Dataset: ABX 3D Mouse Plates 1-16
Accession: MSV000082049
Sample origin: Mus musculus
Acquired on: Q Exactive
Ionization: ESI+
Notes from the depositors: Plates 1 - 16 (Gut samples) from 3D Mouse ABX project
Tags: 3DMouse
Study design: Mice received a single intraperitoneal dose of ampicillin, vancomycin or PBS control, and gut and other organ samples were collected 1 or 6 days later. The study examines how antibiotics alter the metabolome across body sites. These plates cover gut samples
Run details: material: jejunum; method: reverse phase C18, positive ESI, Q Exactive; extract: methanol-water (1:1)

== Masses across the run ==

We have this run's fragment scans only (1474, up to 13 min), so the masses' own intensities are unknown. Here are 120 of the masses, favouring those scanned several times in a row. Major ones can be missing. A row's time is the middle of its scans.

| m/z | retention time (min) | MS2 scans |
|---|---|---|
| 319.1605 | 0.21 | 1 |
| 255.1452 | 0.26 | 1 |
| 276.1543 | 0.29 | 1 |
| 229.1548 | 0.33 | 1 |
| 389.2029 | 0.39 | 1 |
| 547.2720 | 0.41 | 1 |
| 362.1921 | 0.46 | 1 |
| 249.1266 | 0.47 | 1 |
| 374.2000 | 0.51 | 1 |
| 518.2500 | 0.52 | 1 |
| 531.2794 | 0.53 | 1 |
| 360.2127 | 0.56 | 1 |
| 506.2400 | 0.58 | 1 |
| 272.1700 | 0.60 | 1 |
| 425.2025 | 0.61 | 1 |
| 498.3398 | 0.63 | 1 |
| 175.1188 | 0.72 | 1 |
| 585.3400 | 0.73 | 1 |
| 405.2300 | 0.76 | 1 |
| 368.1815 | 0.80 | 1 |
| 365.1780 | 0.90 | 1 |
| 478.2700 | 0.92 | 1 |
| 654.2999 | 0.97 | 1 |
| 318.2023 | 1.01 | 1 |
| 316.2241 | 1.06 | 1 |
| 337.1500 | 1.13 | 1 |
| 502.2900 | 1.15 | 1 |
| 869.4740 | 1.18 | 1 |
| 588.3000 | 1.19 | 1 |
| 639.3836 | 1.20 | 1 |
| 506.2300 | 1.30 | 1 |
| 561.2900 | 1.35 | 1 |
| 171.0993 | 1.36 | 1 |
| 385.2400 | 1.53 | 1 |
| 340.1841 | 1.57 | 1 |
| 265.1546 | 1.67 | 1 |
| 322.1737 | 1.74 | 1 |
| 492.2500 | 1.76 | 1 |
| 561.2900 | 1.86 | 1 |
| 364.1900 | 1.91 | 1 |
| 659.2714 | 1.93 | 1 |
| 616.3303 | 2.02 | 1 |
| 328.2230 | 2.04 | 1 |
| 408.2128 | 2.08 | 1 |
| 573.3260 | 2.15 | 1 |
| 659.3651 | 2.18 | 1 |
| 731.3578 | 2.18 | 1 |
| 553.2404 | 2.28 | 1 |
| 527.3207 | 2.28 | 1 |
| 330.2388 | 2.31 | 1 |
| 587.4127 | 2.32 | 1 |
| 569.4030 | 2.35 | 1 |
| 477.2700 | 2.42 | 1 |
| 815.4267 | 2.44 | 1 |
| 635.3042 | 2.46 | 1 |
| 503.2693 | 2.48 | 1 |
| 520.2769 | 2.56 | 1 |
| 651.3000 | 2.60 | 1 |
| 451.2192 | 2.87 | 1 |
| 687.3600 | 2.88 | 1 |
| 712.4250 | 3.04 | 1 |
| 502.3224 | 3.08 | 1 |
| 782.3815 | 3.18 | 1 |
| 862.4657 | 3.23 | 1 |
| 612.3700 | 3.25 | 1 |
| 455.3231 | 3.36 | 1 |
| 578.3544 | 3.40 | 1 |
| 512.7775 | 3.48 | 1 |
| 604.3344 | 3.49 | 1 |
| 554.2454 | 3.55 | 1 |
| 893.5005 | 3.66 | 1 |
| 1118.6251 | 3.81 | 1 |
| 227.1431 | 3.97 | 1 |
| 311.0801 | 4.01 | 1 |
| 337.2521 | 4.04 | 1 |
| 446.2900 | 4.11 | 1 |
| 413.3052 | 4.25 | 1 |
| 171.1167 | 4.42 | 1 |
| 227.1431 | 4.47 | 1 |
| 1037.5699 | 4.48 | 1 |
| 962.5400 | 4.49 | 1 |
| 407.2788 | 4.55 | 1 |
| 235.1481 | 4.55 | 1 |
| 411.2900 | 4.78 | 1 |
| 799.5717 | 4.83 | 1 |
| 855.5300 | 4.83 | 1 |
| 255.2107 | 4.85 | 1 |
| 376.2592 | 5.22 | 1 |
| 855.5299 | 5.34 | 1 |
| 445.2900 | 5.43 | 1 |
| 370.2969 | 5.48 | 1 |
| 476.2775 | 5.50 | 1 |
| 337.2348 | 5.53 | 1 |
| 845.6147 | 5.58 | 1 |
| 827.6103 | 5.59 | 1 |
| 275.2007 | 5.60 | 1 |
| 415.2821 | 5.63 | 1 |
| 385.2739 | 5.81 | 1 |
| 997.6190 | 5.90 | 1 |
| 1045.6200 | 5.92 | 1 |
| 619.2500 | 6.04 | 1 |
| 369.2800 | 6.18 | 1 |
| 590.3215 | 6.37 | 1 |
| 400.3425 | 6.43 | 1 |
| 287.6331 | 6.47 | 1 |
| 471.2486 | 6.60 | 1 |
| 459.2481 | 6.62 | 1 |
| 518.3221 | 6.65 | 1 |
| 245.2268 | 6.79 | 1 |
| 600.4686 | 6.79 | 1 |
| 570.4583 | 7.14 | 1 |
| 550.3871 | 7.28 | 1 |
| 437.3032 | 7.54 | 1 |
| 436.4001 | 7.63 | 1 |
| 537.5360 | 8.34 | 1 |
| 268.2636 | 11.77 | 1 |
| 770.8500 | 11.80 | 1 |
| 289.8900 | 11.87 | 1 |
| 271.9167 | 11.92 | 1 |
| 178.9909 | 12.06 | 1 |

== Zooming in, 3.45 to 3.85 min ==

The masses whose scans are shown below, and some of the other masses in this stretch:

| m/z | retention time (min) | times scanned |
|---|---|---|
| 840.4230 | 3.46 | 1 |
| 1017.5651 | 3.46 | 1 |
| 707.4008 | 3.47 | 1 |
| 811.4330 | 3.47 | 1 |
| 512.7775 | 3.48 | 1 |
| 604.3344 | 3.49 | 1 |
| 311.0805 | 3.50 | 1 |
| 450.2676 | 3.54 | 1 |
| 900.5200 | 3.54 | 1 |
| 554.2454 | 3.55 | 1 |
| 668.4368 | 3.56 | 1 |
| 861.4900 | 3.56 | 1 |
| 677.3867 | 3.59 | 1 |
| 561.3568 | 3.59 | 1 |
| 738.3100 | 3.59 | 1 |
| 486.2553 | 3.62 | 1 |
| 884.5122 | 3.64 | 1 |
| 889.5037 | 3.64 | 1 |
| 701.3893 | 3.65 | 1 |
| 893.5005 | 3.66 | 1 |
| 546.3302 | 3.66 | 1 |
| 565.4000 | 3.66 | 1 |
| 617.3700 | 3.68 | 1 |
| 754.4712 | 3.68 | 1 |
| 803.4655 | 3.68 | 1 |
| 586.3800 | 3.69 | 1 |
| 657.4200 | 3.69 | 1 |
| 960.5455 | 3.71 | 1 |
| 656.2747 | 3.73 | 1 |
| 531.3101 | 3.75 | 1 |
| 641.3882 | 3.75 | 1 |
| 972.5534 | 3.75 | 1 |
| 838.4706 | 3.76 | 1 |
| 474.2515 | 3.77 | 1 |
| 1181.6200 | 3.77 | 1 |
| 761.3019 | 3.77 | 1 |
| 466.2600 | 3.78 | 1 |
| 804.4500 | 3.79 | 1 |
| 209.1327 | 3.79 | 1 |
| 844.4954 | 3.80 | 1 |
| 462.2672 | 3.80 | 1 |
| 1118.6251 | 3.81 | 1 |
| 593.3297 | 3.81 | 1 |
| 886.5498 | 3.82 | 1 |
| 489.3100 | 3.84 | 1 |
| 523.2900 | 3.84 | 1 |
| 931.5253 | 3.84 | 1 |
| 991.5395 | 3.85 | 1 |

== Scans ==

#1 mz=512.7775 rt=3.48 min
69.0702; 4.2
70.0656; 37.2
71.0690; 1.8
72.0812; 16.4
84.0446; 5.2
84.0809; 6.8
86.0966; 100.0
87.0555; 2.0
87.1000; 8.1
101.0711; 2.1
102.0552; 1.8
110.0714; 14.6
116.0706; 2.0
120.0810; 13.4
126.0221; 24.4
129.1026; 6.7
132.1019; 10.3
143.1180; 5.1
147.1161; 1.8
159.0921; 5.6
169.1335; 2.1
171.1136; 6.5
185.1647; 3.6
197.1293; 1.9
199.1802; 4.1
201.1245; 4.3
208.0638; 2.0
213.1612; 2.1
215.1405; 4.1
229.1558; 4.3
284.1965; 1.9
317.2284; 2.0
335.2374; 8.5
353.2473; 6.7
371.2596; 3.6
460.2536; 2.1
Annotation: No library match. Formula: undetermined. Fragments with one fitting formula: 159.0921 C10H11N2+, 143.1180 C7H15N2O+, 132.1019 C6H14NO2+, 120.0810 C8H10N+, 110.0714 C5H8N3+, 86.0966 C5H12N+, 84.0809 C5H10N+, 84.0446 C4H6NO+, 72.0812 C4H10N+, 70.0656 C4H8N+. Commonly read as 86.0966 (leucine or isoleucine immonium), 70.0656 (proline immonium), though other structures fit.

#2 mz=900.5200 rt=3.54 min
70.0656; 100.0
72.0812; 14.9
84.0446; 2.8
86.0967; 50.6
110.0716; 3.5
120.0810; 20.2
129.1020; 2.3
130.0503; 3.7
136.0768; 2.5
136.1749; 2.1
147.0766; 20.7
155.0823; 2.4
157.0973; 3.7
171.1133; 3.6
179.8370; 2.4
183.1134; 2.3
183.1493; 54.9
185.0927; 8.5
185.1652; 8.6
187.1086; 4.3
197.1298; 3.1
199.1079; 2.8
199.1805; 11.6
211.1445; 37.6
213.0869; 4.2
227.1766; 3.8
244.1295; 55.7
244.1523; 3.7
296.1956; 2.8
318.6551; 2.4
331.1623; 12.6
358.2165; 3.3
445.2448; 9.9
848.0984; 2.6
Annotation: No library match. Formula: undetermined. Fragments with one fitting formula: 147.0766 C5H11N2O3+, 120.0810 C8H10N+, 86.0967 C5H12N+, 72.0812 C4H10N+, 70.0656 C4H8N+. Commonly read as 120.0810 (phenylalanine immonium), 86.0967 (leucine or isoleucine immonium), 70.0656 (proline immonium), though other structures fit.

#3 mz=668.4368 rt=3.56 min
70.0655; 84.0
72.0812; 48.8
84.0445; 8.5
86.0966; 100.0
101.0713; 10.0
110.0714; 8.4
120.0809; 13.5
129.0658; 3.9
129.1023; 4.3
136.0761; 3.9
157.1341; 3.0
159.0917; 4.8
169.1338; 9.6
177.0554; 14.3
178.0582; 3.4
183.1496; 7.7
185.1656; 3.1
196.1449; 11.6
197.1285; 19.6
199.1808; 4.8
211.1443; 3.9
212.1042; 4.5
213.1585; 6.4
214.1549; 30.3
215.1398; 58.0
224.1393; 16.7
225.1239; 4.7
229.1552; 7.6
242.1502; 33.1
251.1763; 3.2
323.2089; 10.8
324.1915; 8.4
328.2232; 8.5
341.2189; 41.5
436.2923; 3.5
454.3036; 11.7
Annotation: C32H58N7O8+; most likely C32H57N7O8 as [M+H]+. No structure assigned. Estimated probability 0.98. Class: Carboxylic acids and derivatives.
Peak assignments:
  70.0655: C4H8N+
  72.0812: C4H10N+
  84.0445: C4H6NO+
  86.0966: C5H12N+
  101.0713: C4H9N2O+
  110.0714: C5H8N3+
  120.0809: C8H10N+
  159.0917: C10H11N2+
  169.1338: C9H17N2O+
  177.0554: C10H9O3+
  183.1496: C10H19N2O+
  196.1449: C10H18N3O+
  197.1285: C10H17N2O2+
  199.1808: C11H23N2O+
  214.1549: C10H20N3O2+
  215.1398: C10H19N2O3+
  224.1393: C11H18N3O2+
  225.1239: C11H17N2O3+
  229.1552: C11H21N2O3+
  242.1502: C11H20N3O3+
  323.2089: C16H27N4O3+
  324.1915: C16H26N3O4+
  328.2232: C16H30N3O4+
  341.2189: C16H29N4O4+
  454.3036: C22H40N5O5+

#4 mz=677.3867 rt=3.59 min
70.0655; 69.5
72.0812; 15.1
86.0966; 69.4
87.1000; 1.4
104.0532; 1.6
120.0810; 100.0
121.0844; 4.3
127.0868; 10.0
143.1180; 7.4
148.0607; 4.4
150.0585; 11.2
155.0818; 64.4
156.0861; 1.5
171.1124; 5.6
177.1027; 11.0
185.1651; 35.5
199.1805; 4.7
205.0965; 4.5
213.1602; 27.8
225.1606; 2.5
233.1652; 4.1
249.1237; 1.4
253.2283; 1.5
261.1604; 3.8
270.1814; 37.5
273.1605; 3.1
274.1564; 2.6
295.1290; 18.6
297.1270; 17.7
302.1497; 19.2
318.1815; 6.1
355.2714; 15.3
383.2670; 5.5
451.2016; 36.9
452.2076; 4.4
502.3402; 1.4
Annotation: C33H53N6O9+; most likely C33H52N6O9 as [M+H]+. No structure assigned. Estimated probability 0.93.
Peak assignments:
  70.0655: C4H8N+
  72.0812: C4H10N+
  86.0966: C5H12N+
  120.0810: C8H10N+
  127.0868: C6H11N2O+
  143.1180: C7H15N2O+
  148.0607: C5H10NO4+
  155.0818: C7H11N2O2+
  171.1124: C8H15N2O2+
  177.1027: C10H13N2O+
  185.1651: C10H21N2O+
  199.1805: C11H23N2O+
  205.0965: C11H13N2O2+
  213.1602: C11H21N2O2+
  233.1652: C14H21N2O+
  270.1814: C13H24N3O3+
  295.1290: C14H19N2O5+
  297.1270: C22H17O+
  302.1497: C16H20N3O3+
  318.1815: C17H24N3O3+
  355.2714: C18H35N4O3+

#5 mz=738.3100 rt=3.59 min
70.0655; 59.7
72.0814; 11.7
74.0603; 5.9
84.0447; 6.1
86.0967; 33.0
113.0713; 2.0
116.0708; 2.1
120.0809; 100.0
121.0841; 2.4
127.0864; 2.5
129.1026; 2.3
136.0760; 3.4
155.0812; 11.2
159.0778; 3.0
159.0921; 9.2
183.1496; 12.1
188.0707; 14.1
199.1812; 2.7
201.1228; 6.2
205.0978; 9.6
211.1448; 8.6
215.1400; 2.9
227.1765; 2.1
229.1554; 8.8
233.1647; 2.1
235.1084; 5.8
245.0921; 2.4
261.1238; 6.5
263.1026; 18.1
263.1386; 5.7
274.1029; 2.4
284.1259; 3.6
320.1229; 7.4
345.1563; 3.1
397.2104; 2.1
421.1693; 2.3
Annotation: Composition C35H44N7O11+; not identified further. Estimated probability 0.90. Class: Polypeptides. This scan alone may not settle the call.
Peak assignments:
  70.0655: C4H8N+
  72.0814: C4H10N+
  74.0603: C3H8NO+
  84.0447: C4H6NO+
  86.0967: C5H12N+
  120.0809: C8H10N+
  155.0812: C7H11N2O2+
  159.0921: C10H11N2+
  183.1496: C10H19N2O+
  188.0707: C11H10NO2+
  201.1228: C9H17N2O3+
  205.0978: C11H13N2O2+
  211.1448: C11H19N2O2+
  229.1554: C11H21N2O3+
  235.1084: C12H15N2O3+
  261.1238: C14H17N2O3+
  263.1026: C13H15N2O4+
  263.1386: C14H19N2O3+

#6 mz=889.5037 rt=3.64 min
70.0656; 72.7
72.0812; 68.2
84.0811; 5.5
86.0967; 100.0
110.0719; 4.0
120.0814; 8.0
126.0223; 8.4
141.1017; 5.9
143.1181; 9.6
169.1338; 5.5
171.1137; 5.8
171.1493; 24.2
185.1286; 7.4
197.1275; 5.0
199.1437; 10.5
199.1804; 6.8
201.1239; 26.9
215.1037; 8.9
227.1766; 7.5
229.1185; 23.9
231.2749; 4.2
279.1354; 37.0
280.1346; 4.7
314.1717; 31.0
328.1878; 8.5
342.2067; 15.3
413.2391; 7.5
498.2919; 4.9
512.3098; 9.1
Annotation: C43H69N8O12+; most likely C43H68N8O12 as [M+H]+. No structure assigned. Estimated probability 0.77.
Peak assignments:
  70.0656: C4H8N+
  72.0812: C4H10N+
  84.0811: C5H10N+
  86.0967: C5H12N+
  120.0814: C8H10N+
  141.1017: C7H13N2O+
  143.1181: C7H15N2O+
  169.1338: C9H17N2O+
  171.1137: C8H15N2O2+
  171.1493: C9H19N2O+
  185.1286: C9H17N2O2+
  199.1437: C10H19N2O2+
  199.1804: C11H23N2O+
  201.1239: C9H17N2O3+
  227.1766: C12H23N2O2+
  229.1185: C10H17N2O4+
  279.1354: C15H15N6+
  280.1346: C18H18NO2+
  342.2067: C21H28NO3+

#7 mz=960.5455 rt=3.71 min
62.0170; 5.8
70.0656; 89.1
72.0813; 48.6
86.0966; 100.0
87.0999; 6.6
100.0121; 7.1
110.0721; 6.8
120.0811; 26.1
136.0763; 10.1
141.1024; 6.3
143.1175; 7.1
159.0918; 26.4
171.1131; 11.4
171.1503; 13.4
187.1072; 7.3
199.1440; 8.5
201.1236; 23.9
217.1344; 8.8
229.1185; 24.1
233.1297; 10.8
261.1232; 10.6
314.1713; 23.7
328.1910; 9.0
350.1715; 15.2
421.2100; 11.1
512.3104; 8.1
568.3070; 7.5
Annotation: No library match. Formula: undetermined. Fragments with one fitting formula: 171.1131 C8H15N2O2+, 159.0918 C10H11N2+, 141.1024 C7H13N2O+, 136.0763 C8H10NO+, 120.0811 C8H10N+, 86.0966 C5H12N+, 72.0813 C4H10N+, 70.0656 C4H8N+. Commonly read as 159.0918 (tryptophan immonium), 120.0811 (phenylalanine immonium), 86.0966 (leucine or isoleucine immonium), though other structures fit.

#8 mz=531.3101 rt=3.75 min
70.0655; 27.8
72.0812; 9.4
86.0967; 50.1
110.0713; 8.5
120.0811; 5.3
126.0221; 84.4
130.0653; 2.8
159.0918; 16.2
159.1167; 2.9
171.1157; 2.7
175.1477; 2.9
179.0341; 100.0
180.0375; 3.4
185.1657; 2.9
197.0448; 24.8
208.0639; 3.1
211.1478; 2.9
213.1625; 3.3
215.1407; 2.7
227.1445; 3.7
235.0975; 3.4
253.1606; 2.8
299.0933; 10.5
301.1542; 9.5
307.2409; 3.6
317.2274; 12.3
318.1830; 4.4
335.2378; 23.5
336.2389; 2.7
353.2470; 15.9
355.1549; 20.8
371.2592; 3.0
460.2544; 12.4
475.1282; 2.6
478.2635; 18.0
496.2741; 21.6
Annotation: C26H47N2O7S+; most likely C26H43NO7S as [M+NH4]+. No structure assigned. Estimated probability 0.90.
Peak assignments:
  70.0655: C4H8N+
  72.0812: C4H10N+
  86.0967: C5H12N+
  120.0811: C8H10N+
  126.0221: C2H8NO3S+
  159.0918: C10H11N2+
  179.0341: C9H7O4+
  197.0448: C9H9O5+
  317.2274: C24H29+
  355.1549: C13H27N2O7S+
  478.2635: C26H40NO5S+ (loss of 2 H2O + NH3)
  496.2741: C26H42NO6S+ (loss of H2O + NH3)
Ranked candidates for C26H43NO7S [M+NH4]+:
  CC(CCC(=O)NCCS(=O)(=O)O)C1CCC2C3C(=O)C(O)C4CC(O)CCC4(C)C3CCC12C (in silico): 0.11
  7-oxo-taurodeoxycholate, CC(CCC(=O)NCCS(=O)(=O)O)C1CCC2C3C(=O)CC4CC(O)CCC4(C)C3CC(O)C12C: 0.04
  not listed: 0.85

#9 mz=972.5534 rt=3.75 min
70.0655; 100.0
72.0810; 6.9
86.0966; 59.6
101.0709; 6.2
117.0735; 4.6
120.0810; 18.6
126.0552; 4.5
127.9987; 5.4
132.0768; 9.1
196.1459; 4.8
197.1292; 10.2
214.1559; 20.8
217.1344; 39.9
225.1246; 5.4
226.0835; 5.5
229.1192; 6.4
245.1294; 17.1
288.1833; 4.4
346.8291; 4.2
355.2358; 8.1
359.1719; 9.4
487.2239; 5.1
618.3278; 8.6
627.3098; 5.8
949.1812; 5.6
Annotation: C46H74N11O12+; most likely C46H73N11O12 as [M+H]+. No structure assigned. Estimated probability 0.90. Class: Polypeptides.
Peak assignments:
  70.0655: C4H8N+
  72.0810: C4H10N+
  86.0966: C5H12N+
  101.0709: C4H9N2O+
  120.0810: C8H10N+
  126.0552: C6H8NO2+
  127.9987: C4H2NO4+
  132.0768: C4H10N3O2+
  197.1292: C10H17N2O2+
  214.1559: C10H20N3O2+
  217.1344: C13H17N2O+
  245.1294: C14H17N2O2+
  627.3098: C26H43N8O10+

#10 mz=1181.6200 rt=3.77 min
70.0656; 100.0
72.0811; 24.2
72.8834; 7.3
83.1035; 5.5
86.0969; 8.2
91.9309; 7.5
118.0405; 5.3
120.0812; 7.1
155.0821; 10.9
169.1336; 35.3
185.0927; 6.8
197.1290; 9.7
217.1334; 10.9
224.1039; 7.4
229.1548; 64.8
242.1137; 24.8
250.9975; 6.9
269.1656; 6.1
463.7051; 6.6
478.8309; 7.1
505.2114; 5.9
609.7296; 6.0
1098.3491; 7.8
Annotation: Best ion formula, uncertain: C56H85N12O16+. Estimated probability 0.78. Class: Polypeptides.
Peak assignments:
  70.0656: C4H8N+
  72.0811: C4H10N+
  86.0969: C5H12N+
  118.0405: C6H4N3+
  120.0812: C8H10N+
  155.0821: C7H11N2O2+
  169.1336: C9H17N2O+
  185.0927: C8H13N2O3+
  197.1290: C10H17N2O2+
  217.1334: C13H17N2O+
  224.1039: C10H14N3O3+
  229.1548: C11H21N2O3+
  242.1137: C10H16N3O4+
  269.1656: C17H21N2O+

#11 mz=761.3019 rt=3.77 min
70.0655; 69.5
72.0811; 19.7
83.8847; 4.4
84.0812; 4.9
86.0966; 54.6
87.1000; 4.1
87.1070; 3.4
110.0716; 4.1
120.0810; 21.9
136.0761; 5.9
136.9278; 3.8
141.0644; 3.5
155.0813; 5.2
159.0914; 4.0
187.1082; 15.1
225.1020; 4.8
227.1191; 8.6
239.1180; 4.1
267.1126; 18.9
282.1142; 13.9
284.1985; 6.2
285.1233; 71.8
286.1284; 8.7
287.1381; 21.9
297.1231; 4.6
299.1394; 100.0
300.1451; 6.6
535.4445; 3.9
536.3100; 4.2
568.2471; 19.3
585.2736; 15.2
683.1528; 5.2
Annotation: Tentatively C=CC1=C(C)C(=CC2=NC(Cc3[nH]c(C=C4NC(=O)C(C)=C4C=C)c(C)c3CCC(=O)OC3OC(C(=O)O)C(O)C(O)C3O)C(CCC(=O)O)=C2C)NC1=O or a related isomer (C39H44N4O12, [M+H]+). Estimated probability 0.50.
Peak assignments:
  70.0655: C4H8N+
  72.0811: C4H10N+
  84.0812: C5H10N+
  86.0966: C5H12N+
  110.0716: C5H8N3+
  120.0810: C8H10N+
  136.0761: C8H10NO+
  155.0813: C7H11N2O2+
  187.1082: C8H15N2O3+
  225.1020: C14H13N2O+
  227.1191: C14H15N2O+
  239.1180: C15H15N2O+
  267.1126: C16H15N2O2+
  285.1233: C16H17N2O3+
  297.1231: C17H17N2O3+
  299.1394: C17H19N2O3+
Ranked candidates for C39H44N4O12 [M+H]+:
  C=CC1=C(C)C(=CC2=NC(Cc3[nH]c(C=C4NC(=O)C(C)=C4C=C)c(C)c3CCC(=O)OC3OC(C(=O)O)C(O)C(O)C3O)C(CCC(=O)O)=C2C)NC1=O: 0.24
  Bilirubin glucuronide, C=CC1=C(C)C(=Cc2[nH]c(Cc3[nH]c(C=C4NC(=O)C(C)=C4C=C)c(C)c3CCC(=O)O)c(CCC(=O)OC3OC(C(=O)O)C(O)C(O)C3O)c2C)NC1=O: 0.21
  C=CC1=C(C)C(=Cc2[nH]c(Cc3[nH]c(C=C4NC(=O)C(C)=C4C=C)c(C)c3CCC(=O)OC3C(O)C(O)OC(C(=O)O)C3O)c(CCC(=O)O)c2C)NC1=O: 0.04
  C=CC1=C(C)C(=Cc2[nH]c(Cc3[nH]c(C=C4NC(=O)C(C)=C4C=C)c(C)c3CCC(=O)O)c(CCC(=O)OC3C(O)C(O)OC(C(=O)O)C3O)c2C)NC1=O: 0.04
  not listed: 0.47

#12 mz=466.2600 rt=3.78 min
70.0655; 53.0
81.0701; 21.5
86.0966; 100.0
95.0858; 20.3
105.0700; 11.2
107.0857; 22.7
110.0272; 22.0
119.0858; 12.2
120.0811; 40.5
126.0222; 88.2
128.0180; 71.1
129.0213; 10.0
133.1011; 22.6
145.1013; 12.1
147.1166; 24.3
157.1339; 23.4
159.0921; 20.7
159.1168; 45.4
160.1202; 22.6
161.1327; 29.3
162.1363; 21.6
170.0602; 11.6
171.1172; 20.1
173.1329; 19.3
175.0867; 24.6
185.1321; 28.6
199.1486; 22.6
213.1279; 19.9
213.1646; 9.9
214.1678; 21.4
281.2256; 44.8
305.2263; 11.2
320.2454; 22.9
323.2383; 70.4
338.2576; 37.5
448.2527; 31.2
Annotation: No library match. Formula: undetermined. Fragments with one fitting formula: 173.1329 C13H17+, 171.1172 C13H15+, 161.1327 C12H17+, 159.1168 C12H15+, 159.0921 C10H11N2+, 157.1339 C8H17N2O+, 147.1166 C11H15+, 145.1013 C11H13+, 133.1011 C10H13+, 120.0811 C8H10N+, 119.0858 C9H11+, 107.0857 C8H11+, 105.0700 C8H9+, 95.0858 C7H11+, 86.0966 C5H12N+, 81.0701 C6H9+, 70.0655 C4H8N+. Commonly read as 159.0921 (tryptophan immonium), 120.0811 (phenylalanine immonium), 86.0966 (leucine or isoleucine immonium), though other structures fit.

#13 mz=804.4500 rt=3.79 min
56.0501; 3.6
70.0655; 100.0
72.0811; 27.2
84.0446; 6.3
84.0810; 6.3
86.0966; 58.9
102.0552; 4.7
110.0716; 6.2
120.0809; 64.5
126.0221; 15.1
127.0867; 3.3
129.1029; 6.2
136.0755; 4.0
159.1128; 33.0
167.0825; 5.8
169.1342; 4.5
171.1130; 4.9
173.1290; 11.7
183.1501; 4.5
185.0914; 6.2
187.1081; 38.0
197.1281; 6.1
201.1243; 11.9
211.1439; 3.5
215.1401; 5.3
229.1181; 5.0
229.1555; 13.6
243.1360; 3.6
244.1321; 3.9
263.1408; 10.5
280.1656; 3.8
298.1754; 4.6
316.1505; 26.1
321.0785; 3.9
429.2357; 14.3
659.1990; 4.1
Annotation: Best ion formula, uncertain: C39H62N7O11+. Estimated probability 0.69.
Peak assignments:
  70.0655: C4H8N+
  72.0811: C4H10N+
  84.0446: C4H6NO+
  84.0810: C5H10N+
  86.0966: C5H12N+
  102.0552: C4H8NO2+
  110.0716: C5H8N3+
  120.0809: C8H10N+
  136.0755: C8H10NO+
  159.1128: C7H15N2O2+
  167.0825: C8H11N2O2+
  169.1342: C9H17N2O+
  171.1130: C8H15N2O2+
  173.1290: C8H17N2O2+
  183.1501: C10H19N2O+
  185.0914: C8H13N2O3+
  187.1081: C8H15N2O3+
  197.1281: C10H17N2O2+
  201.1243: C9H17N2O3+
  215.1401: C10H19N2O3+
  229.1181: C10H17N2O4+
  229.1555: C11H21N2O3+
  316.1505: C13H22N3O6+
  429.2357: C19H33N4O7+
Ranked candidates for C39H61N7O11 [M+H]+:
  CCC(C)C(NC(=O)C(CCC(=O)O)NC(=O)C(NC(=O)C(N)CO)C(C)C)C(=O)NC(C(=O)N1CCCC1C(=O)NC(Cc1ccccc1)C(=O)O)C(C)CC (in silico): 0.12
  not listed: 0.88

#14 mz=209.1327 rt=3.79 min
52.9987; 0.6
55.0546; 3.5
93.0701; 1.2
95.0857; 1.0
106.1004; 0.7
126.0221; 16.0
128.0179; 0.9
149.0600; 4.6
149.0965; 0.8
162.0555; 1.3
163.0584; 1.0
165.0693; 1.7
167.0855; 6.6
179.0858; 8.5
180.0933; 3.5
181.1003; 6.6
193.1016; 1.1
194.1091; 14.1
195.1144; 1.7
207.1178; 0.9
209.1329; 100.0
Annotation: Composition C16H17+; not identified further. Estimated probability 0.99.
Peak assignments:
  55.0546: C4H7+
  93.0701: C7H9+
  95.0857: C7H11+
  165.0693: C13H9+ (loss of C3H8)
  167.0855: C13H11+ (loss of C3H6)
  179.0858: C14H11+ (loss of C2H6)
  180.0933: C14H12+•
  193.1016: C15H13+ (loss of CH4)
  194.1091: C15H14+•
  209.1329: C16H17+ precursor

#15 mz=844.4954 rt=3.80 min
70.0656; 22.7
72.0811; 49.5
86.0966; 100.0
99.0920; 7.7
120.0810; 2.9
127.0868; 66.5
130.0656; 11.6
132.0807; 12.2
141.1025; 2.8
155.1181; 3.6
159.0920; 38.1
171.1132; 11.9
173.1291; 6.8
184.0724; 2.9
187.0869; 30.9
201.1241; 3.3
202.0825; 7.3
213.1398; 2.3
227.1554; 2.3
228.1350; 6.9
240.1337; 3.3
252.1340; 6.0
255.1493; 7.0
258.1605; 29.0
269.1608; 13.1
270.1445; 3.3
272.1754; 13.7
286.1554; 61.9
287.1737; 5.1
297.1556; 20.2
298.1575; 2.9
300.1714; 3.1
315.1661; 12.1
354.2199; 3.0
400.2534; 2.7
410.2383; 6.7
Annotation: Best ion formula, uncertain: C41H66N9O10+. Estimated probability 0.87. Class: Polypeptides. This scan alone may not settle the call.
Peak assignments:
  70.0656: C4H8N+
  72.0811: C4H10N+
  86.0966: C5H12N+
  99.0920: C5H11N2+
  127.0868: C6H11N2O+
  130.0656: C9H8N+
  132.0807: C9H10N+
  159.0920: C10H11N2+
  171.1132: C8H15N2O2+
  173.1291: C8H17N2O2+
  187.0869: C11H11N2O+
  202.0825: C7H12N3O4+
  228.1350: C10H18N3O3+
  252.1340: C12H18N3O3+
  255.1493: C16H19N2O+
  258.1605: C15H20N3O+
  272.1754: C16H22N3O+
  286.1554: C16H20N3O2+
  287.1737: C13H19N8+
  410.2383: C18H36NO9+

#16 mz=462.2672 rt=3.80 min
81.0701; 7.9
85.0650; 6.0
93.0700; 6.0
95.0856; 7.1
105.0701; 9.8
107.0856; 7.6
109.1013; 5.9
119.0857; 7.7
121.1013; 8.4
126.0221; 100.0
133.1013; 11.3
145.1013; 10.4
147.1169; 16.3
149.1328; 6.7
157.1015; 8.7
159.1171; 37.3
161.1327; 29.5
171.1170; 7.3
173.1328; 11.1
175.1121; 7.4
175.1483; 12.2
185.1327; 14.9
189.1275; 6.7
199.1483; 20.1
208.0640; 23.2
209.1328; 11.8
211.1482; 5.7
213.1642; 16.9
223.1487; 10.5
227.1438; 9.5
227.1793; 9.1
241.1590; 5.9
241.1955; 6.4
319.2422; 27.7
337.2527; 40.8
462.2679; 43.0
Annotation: Best ion formula, uncertain: C26H40NO4S+. Estimated probability 0.64.
Peak assignments:
  81.0701: C6H9+
  85.0650: C5H9O+
  93.0700: C7H9+
  95.0856: C7H11+
  105.0701: C8H9+
  107.0856: C8H11+
  109.1013: C8H13+
  119.0857: C9H11+
  121.1013: C9H13+
  126.0221: C2H8NO3S+
  133.1013: C10H13+
  145.1013: C11H13+
  147.1169: C11H15+
  149.1328: C11H17+
  157.1015: C12H13+
  159.1171: C12H15+
  161.1327: C12H17+
  171.1170: C13H15+
  173.1328: C13H17+
  175.1121: C12H15O+
  175.1483: C13H19+
  185.1327: C14H17+
  189.1275: C13H17O+
  199.1483: C15H19+
  208.0640: C7H14NO4S+
  209.1328: C16H17+
  211.1482: C16H19+
  213.1642: C16H21+
  223.1487: C17H19+
  227.1438: C16H19O+
  227.1793: C17H23+
  241.1590: C17H21O+
  241.1955: C18H25+
  319.2422: C24H31+
  337.2527: C24H33O+
  462.2679: C26H40NO4S+ precursor

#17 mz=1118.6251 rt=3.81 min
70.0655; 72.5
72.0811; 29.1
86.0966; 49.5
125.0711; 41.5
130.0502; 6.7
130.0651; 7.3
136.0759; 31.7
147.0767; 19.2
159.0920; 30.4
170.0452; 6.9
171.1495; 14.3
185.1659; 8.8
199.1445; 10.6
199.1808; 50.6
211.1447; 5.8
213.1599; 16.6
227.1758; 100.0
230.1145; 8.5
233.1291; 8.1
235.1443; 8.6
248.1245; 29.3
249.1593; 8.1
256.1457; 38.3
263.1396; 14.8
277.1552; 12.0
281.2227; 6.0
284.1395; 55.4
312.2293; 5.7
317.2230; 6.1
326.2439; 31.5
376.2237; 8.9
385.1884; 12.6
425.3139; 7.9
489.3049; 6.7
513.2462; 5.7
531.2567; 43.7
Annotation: Best ion formula, uncertain: C56H84N11O13+. Estimated probability 0.77. Class: Polypeptides.
Peak assignments:
  70.0655: C4H8N+
  72.0811: C4H10N+
  86.0966: C5H12N+
  125.0711: C6H9N2O+
  130.0502: C5H8NO3+
  130.0651: C9H8N+
  136.0759: C8H10NO+
  147.0767: C5H11N2O3+
  159.0920: C10H11N2+
  170.0452: C7H8NO4+
  171.1495: C9H19N2O+
  185.1659: C10H21N2O+
  199.1445: C10H19N2O2+
  199.1808: C11H23N2O+
  211.1447: C11H19N2O2+
  213.1599: C11H21N2O2+
  227.1758: C12H23N2O2+
  233.1291: C13H17N2O2+
  235.1443: C13H19N2O2+
  248.1245: C9H18N3O5+
  249.1593: C14H21N2O2+
  263.1396: C14H19N2O3+
  277.1552: C15H21N2O3+
  281.2227: C16H29N2O2+
  284.1395: C16H18N3O2+
  312.2293: C16H30N3O3+
  317.2230: C19H29N2O2+
  326.2439: C17H32N3O3+

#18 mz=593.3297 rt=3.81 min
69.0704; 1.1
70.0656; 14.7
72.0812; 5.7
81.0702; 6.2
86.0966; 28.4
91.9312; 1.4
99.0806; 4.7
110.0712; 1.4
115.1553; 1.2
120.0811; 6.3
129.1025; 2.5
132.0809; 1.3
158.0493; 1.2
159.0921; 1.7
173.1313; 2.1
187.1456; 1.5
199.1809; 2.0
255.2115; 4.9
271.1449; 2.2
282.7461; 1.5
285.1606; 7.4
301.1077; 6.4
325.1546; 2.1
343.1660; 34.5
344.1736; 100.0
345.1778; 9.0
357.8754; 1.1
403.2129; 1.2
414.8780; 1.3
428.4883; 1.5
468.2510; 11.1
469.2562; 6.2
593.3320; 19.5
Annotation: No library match. Formula: undetermined. Fragments with one fitting formula: 120.0811 C8H10N+, 86.0966 C5H12N+, 81.0702 C6H9+, 72.0812 C4H10N+, 70.0656 C4H8N+. Commonly read as 86.0966 (leucine or isoleucine immonium), though other structures fit.

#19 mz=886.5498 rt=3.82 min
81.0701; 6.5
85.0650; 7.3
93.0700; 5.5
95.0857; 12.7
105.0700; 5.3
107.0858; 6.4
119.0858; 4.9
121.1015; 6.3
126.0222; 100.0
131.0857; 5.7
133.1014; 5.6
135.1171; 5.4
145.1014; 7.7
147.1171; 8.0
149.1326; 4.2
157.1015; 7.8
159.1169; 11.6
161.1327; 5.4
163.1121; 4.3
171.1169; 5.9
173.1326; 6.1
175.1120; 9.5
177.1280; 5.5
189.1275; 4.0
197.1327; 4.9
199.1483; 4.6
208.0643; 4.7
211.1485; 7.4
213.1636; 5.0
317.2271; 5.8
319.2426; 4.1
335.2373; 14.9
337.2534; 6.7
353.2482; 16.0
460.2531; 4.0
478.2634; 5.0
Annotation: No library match. Formula: undetermined. Fragments with one fitting formula: 173.1326 C13H17+, 171.1169 C13H15+, 161.1327 C12H17+, 159.1169 C12H15+, 157.1015 C12H13+, 147.1171 C11H15+, 145.1014 C11H13+, 135.1171 C10H15+, 133.1014 C10H13+, 131.0857 C10H11+, 121.1015 C9H13+, 107.0858 C8H11+, 105.0700 C8H9+, 95.0857 C7H11+, 93.0700 C7H9+, 85.0650 C5H9O+, 81.0701 C6H9+.

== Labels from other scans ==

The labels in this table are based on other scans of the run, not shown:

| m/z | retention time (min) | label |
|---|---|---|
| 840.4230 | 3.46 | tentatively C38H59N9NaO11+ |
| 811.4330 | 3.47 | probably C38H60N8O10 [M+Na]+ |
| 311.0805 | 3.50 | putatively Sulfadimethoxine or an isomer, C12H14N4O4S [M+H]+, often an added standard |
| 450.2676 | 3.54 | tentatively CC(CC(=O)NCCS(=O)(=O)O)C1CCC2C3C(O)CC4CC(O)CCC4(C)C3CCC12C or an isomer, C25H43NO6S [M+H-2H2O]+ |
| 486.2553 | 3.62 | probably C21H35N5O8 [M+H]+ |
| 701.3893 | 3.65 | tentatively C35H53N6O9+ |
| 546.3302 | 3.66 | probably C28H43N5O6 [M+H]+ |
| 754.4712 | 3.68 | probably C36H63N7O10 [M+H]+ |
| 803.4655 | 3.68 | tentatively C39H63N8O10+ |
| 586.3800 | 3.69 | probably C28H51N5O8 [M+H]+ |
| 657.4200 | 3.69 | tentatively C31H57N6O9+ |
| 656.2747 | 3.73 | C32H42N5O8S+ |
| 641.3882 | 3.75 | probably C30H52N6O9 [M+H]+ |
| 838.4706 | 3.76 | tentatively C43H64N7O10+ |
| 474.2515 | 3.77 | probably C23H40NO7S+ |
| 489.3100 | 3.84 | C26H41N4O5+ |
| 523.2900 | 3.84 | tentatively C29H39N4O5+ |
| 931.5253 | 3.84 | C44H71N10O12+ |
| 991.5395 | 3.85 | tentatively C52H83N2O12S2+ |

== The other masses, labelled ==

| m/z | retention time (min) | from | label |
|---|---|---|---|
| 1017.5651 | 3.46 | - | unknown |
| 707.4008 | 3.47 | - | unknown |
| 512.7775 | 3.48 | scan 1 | unknown |
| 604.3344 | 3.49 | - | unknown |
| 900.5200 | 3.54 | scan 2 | unknown |
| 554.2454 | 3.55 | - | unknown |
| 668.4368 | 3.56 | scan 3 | probably C32H57N7O8 [M+H]+ |
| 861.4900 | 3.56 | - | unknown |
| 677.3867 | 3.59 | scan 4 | probably C33H52N6O9 [M+H]+ |
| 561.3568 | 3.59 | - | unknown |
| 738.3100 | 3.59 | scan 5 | probably C35H44N7O11+ |
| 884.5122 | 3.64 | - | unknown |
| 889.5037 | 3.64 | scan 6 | probably C43H68N8O12 [M+H]+ |
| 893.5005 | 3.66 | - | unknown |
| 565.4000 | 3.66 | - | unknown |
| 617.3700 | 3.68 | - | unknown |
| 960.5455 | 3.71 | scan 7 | unknown |
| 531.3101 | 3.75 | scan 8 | probably C26H43NO7S [M+NH4]+ |
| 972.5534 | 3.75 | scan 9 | probably C46H73N11O12 [M+H]+ |
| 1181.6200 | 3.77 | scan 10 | tentatively C56H85N12O16+ |
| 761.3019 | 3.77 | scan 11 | tentatively C=CC1=C(C)C(=CC2=NC(Cc3[nH]c(C=C4NC(=O)C(C)=C4C=C)c(C)c3CCC(=O)OC3OC(C(=O)O)C(O)C(O)C3O)C(CCC(=O)O)=C2C)NC1=O or an isomer, C39H44N4O12 [M+H]+ |
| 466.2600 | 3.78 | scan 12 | unknown |
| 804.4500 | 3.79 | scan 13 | tentatively C39H62N7O11+ |
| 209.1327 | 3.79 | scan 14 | C16H17+ |
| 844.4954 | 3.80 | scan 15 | tentatively C41H66N9O10+ |
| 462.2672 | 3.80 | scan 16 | tentatively C26H40NO4S+ |
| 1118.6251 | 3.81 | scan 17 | tentatively C56H84N11O13+ |
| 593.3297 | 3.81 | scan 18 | unknown |
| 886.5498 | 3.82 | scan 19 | unknown |